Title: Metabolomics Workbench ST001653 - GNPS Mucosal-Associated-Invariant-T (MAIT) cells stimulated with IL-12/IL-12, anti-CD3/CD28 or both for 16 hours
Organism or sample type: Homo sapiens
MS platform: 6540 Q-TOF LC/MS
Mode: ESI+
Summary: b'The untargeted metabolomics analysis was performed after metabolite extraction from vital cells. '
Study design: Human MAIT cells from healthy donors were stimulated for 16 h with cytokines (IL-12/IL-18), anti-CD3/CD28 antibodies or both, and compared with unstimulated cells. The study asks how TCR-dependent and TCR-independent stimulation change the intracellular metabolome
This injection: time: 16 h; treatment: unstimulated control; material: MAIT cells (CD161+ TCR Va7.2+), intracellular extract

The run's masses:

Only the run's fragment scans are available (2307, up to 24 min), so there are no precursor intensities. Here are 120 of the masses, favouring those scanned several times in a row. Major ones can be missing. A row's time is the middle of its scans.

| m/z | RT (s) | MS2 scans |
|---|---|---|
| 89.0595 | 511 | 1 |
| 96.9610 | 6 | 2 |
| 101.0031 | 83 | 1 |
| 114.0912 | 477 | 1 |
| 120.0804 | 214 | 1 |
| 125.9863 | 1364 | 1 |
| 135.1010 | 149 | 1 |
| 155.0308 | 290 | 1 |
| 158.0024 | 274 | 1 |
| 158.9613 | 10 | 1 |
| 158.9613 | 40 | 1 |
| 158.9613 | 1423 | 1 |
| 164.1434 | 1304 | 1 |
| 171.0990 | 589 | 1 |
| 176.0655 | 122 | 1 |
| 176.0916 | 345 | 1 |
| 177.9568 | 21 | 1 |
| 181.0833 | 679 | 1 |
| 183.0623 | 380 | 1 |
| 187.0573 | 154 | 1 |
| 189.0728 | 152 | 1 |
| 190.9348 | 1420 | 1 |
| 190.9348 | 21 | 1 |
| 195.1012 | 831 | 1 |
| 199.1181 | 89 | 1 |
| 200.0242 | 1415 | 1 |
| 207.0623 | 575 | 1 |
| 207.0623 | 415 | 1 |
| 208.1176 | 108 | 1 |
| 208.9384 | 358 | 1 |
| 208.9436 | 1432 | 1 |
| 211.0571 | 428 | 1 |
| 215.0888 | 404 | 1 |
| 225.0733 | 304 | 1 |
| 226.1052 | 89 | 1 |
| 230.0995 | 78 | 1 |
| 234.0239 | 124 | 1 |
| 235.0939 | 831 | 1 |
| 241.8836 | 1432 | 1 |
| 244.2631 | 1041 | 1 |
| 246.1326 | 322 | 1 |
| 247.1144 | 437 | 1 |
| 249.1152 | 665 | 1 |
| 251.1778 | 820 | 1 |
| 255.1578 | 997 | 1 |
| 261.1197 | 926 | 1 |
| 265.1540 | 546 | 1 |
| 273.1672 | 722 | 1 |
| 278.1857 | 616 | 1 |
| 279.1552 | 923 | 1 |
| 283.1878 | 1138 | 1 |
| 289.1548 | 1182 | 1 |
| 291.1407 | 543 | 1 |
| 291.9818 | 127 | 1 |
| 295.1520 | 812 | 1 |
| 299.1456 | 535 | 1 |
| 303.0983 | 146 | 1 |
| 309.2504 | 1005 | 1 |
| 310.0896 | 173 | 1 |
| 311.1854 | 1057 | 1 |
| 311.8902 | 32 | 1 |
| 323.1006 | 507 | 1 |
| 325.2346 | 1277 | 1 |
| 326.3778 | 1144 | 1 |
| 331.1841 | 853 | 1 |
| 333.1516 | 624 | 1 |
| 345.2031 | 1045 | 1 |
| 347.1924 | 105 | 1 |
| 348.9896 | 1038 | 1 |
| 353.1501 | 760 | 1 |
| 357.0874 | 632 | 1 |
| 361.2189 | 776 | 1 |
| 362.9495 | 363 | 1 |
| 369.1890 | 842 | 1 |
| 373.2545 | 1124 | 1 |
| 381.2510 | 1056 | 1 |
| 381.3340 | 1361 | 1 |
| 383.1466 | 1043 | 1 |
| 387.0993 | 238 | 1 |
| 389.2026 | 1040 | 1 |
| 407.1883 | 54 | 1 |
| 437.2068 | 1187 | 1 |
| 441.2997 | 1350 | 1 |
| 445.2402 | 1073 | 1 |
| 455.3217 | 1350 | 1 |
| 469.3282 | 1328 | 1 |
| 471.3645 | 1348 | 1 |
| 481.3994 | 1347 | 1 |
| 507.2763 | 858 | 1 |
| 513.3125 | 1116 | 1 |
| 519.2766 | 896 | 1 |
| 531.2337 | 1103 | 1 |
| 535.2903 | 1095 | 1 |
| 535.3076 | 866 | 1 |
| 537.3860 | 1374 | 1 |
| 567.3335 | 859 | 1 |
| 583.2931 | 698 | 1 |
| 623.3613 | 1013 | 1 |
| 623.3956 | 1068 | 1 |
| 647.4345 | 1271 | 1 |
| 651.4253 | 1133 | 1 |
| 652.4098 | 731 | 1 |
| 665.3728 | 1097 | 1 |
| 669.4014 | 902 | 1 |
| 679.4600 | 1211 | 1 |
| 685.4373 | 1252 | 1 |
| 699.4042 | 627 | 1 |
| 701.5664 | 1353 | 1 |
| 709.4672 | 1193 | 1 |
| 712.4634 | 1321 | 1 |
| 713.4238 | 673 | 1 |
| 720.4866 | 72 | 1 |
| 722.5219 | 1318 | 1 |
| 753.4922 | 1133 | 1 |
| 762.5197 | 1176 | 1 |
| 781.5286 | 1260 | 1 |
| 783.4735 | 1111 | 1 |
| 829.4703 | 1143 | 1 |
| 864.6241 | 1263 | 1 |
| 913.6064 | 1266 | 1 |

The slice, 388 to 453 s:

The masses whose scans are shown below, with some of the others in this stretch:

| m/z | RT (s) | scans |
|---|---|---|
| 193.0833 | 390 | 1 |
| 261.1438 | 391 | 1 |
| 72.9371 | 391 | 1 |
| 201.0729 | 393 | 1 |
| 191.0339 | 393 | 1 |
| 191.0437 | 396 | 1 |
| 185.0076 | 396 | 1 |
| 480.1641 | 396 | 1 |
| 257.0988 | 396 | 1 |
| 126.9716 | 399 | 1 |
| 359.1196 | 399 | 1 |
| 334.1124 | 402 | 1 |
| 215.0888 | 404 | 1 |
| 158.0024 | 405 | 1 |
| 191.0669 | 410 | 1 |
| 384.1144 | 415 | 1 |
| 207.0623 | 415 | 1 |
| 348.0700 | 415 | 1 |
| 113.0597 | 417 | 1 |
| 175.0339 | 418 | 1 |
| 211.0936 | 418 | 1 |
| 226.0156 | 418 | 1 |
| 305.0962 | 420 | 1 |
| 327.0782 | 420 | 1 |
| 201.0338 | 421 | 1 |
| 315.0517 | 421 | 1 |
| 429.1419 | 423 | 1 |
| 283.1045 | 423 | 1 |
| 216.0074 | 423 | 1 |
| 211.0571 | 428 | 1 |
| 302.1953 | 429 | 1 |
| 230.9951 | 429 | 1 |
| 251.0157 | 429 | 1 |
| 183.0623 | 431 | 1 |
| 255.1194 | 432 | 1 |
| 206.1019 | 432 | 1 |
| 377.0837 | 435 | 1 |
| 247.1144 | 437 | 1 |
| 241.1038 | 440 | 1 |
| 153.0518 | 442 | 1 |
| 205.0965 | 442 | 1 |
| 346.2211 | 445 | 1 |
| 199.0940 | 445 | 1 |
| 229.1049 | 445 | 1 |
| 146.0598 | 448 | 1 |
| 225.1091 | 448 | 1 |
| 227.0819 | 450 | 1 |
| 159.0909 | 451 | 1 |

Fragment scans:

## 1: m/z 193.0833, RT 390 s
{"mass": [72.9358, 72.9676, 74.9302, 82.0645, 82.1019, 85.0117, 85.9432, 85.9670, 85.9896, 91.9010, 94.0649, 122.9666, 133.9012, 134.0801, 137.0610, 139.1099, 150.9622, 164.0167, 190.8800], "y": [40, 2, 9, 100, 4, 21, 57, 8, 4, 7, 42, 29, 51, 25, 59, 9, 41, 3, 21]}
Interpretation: Low-mass fragments fit 82.0645 C5H8N+.

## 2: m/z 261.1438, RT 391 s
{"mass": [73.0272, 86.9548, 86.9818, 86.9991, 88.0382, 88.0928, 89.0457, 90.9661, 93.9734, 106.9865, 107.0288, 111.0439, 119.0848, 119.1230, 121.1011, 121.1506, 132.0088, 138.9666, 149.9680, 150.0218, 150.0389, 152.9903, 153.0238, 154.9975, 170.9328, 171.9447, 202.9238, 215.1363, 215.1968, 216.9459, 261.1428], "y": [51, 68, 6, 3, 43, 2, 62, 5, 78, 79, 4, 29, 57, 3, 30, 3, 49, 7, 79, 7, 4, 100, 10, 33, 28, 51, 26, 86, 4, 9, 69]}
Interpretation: Low-mass fragments fit 121.1011 C9H13+, 119.0848 C9H11+.

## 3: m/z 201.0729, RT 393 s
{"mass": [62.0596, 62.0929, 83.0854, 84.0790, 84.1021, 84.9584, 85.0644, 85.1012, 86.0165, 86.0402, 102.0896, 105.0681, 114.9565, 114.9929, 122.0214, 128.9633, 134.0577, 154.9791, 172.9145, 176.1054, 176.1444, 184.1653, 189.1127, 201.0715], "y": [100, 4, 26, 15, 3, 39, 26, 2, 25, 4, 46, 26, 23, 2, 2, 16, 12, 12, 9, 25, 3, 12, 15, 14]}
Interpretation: Low-mass fragments fit 62.0596 C2H8NO+.

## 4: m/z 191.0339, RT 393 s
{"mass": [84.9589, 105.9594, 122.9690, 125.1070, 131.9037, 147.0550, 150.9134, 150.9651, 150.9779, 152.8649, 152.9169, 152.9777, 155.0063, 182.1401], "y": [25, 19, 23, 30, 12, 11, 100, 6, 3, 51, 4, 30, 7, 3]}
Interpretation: Reads as inorganic or metal-containing ion. Estimated probability 0.65.

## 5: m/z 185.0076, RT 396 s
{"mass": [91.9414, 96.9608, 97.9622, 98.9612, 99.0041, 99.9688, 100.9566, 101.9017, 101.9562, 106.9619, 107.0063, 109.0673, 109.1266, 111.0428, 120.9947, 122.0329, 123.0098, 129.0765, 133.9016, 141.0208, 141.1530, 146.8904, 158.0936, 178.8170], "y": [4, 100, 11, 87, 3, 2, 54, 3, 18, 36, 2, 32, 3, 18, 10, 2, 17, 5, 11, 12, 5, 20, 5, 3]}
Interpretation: Ion formula probably C7H5O6+. Some main peaks are unassigned, so the spectrum may be mixed.

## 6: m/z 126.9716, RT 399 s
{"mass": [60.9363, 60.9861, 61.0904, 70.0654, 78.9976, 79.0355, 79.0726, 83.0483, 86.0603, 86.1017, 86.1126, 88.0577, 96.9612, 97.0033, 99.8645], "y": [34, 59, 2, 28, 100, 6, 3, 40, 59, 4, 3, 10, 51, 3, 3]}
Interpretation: Losses from the precursor: CH2O to 96.9612.

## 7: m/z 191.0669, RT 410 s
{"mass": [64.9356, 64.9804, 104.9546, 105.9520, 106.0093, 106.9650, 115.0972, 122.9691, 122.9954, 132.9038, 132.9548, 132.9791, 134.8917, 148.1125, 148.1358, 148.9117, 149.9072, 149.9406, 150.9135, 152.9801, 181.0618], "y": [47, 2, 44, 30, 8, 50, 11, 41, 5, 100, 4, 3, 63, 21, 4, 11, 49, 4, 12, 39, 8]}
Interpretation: Low-mass fragments fit 115.0972 C4H11N4+.

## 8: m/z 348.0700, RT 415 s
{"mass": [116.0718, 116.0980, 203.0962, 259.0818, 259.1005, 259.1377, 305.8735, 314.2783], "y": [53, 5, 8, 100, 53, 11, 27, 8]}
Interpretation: Ion formula probably C10H15N5O7P+. A better scan would help confirm this.

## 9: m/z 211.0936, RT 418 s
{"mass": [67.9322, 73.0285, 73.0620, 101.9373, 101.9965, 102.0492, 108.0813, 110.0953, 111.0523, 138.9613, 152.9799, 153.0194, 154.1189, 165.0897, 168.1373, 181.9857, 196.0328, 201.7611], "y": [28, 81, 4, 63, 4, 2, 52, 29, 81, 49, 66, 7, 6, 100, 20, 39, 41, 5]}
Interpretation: Low-mass fragments fit 73.0285 C3H5O2+.

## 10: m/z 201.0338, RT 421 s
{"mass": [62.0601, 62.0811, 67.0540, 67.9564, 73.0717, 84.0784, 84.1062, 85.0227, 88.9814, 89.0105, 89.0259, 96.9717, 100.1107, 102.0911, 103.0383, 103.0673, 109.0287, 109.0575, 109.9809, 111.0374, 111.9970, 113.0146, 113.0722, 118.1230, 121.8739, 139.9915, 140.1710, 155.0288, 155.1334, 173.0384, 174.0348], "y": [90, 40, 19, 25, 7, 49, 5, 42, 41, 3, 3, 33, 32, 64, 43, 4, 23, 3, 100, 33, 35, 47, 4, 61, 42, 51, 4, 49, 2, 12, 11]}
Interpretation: Losses from the precursor: CO to 173.0384, CH2O2 to 155.0288. Low-mass fragments fit 109.0287 C6H5O2+, 67.0540 C5H7+.

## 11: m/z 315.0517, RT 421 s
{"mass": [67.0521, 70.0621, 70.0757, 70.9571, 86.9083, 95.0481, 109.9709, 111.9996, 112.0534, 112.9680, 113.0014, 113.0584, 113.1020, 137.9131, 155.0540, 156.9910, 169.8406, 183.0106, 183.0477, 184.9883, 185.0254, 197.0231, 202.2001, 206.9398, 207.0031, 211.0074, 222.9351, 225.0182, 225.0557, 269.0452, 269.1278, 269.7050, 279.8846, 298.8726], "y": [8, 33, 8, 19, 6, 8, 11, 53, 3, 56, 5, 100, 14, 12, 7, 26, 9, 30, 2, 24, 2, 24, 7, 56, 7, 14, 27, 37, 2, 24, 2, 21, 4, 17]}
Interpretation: Losses from the precursor: CH2O2 to 269.0452, C5H8O4 to 183.0106.

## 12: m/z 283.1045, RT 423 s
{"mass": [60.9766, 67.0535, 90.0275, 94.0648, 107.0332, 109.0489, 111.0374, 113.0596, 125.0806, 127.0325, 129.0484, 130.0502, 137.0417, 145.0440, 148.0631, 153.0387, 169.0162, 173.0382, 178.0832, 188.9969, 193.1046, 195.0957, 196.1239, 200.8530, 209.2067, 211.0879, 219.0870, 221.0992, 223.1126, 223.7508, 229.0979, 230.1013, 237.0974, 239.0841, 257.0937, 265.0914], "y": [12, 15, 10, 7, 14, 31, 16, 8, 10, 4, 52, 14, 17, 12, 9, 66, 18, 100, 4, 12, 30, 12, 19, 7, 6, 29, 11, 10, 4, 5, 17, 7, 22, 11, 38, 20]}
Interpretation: Low-mass fragments fit 113.0596 C6H9O2+, 109.0489 C3H9O4+, 107.0332 C3H7O4+, 94.0648 C6H8N+, 67.0535 C5H7+.

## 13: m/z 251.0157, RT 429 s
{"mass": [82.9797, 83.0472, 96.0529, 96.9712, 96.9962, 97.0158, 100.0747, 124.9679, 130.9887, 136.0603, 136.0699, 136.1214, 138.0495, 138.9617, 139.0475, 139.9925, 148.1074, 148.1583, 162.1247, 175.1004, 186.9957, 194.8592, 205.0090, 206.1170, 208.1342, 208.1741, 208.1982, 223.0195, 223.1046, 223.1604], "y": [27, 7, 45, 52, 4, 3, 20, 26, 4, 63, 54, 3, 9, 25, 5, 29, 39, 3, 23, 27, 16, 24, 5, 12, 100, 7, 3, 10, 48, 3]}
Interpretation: Losses from the precursor: CO to 223.0195.

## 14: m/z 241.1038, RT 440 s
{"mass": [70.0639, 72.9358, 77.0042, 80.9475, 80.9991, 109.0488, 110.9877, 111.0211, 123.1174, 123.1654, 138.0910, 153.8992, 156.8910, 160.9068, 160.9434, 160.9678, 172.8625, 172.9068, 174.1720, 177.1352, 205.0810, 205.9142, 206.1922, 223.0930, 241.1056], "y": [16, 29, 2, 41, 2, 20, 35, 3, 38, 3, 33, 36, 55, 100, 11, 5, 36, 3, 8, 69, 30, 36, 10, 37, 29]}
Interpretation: Losses from the precursor: H2O to 223.0930. Low-mass fragments fit 109.0488 C3H9O4+.

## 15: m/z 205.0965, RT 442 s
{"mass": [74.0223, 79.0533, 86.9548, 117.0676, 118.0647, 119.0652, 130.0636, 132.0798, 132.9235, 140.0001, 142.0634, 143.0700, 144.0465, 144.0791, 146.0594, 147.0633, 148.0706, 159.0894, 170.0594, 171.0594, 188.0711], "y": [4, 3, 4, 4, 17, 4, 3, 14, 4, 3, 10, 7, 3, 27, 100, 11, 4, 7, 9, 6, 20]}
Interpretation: C11H12N2O2, seen as [M+H]+. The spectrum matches Tryptophan, c1[nH]c2ccccc2c1CC(N)C(=O)O (MSI level 2). Stereochemistry is not determined. Class: Organoheterocyclic compounds > Indoles and derivatives.
Peak formulas, by exact mass: 188.0711 C11H10NO2+ (loss of NH3); 170.0594 C11H8NO+ (loss of H2O + NH3); 146.0594 C9H8NO+ (loss of C2H5NO); 132.0798 C9H10N+ (loss of C2H3NO2); 118.0647 C8H8N+ (loss of C3H5NO2)

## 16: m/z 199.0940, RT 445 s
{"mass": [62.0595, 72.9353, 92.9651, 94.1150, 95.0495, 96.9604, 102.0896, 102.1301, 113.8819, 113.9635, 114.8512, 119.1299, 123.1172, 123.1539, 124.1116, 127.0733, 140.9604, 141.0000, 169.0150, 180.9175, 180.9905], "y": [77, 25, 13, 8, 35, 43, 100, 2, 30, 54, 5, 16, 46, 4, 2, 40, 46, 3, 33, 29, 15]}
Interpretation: Low-mass fragments fit 62.0595 C2H8NO+.

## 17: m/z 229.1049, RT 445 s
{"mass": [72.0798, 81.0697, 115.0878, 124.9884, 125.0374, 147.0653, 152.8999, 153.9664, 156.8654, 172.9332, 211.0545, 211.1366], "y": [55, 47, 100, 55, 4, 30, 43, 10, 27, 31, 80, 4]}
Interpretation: Low-mass fragments fit 81.0697 C6H9+, 72.0798 C4H10N+.

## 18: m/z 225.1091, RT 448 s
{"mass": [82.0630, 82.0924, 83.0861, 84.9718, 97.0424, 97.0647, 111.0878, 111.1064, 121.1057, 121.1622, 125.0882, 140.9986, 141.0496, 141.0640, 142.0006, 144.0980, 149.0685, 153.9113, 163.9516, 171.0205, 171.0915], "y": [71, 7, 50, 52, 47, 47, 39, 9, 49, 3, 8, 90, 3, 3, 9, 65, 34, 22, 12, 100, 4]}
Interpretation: Low-mass fragments fit 97.0647 C6H9O+, 83.0861 C6H11+.

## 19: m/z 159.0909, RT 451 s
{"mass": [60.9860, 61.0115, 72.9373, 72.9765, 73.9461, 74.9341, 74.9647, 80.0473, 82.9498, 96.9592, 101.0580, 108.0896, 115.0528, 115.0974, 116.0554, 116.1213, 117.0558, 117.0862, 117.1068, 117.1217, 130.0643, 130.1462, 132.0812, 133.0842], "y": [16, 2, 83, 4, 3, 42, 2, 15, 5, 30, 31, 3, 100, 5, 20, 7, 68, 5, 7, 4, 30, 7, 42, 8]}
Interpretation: Ion formula probably C10H11N2+. A better scan would help confirm this. Some main peaks are unassigned, so the spectrum may be mixed.

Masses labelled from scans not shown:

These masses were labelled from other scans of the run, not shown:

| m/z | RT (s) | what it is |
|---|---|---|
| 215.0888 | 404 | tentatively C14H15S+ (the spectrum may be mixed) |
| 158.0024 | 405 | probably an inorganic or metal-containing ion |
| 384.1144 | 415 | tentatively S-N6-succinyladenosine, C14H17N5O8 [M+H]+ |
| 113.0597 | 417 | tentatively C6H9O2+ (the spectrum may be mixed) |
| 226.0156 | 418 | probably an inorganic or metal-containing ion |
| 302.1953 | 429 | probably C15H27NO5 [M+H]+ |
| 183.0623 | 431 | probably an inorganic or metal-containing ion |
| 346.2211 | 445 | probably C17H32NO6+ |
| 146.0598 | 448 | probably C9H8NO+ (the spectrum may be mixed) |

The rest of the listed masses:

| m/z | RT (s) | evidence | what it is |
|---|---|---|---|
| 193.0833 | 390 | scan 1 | unassigned |
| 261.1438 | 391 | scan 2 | unassigned |
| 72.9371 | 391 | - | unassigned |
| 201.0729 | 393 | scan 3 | unassigned |
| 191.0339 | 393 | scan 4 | probably an inorganic or metal-containing ion |
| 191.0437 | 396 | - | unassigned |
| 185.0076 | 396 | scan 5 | tentatively C7H5O6+ (the spectrum may be mixed) |
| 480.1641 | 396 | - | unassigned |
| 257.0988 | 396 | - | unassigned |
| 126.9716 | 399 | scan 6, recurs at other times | unassigned (perhaps background, or a peak's tail) |
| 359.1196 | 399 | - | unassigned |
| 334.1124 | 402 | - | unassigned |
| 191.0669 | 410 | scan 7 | unassigned |
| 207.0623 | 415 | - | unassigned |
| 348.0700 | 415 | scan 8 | tentatively C10H15N5O7P+ |
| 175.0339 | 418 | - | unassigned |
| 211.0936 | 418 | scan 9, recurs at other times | unassigned (perhaps background, or a peak's tail) |
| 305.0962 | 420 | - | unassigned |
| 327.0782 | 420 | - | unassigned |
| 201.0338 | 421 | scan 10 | unassigned |
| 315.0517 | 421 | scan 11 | unassigned |
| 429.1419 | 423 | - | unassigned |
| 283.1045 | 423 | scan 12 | unassigned |
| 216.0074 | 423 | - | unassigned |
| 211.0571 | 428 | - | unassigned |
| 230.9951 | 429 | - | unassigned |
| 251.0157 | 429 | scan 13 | unassigned |
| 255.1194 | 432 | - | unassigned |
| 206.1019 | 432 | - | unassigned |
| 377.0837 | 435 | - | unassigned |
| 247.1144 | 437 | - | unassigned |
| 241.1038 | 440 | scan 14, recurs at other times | unassigned (perhaps background, or a peak's tail) |
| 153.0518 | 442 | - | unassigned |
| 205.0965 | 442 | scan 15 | putatively Tryptophan, C11H12N2O2 [M+H]+ |
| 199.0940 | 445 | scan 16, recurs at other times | unassigned (perhaps background, or a peak's tail) |
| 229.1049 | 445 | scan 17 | unassigned |
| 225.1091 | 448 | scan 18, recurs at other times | unassigned (perhaps background, or a peak's tail) |
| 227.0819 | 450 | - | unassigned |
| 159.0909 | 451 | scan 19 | tentatively C10H11N2+ (the spectrum may be mixed) |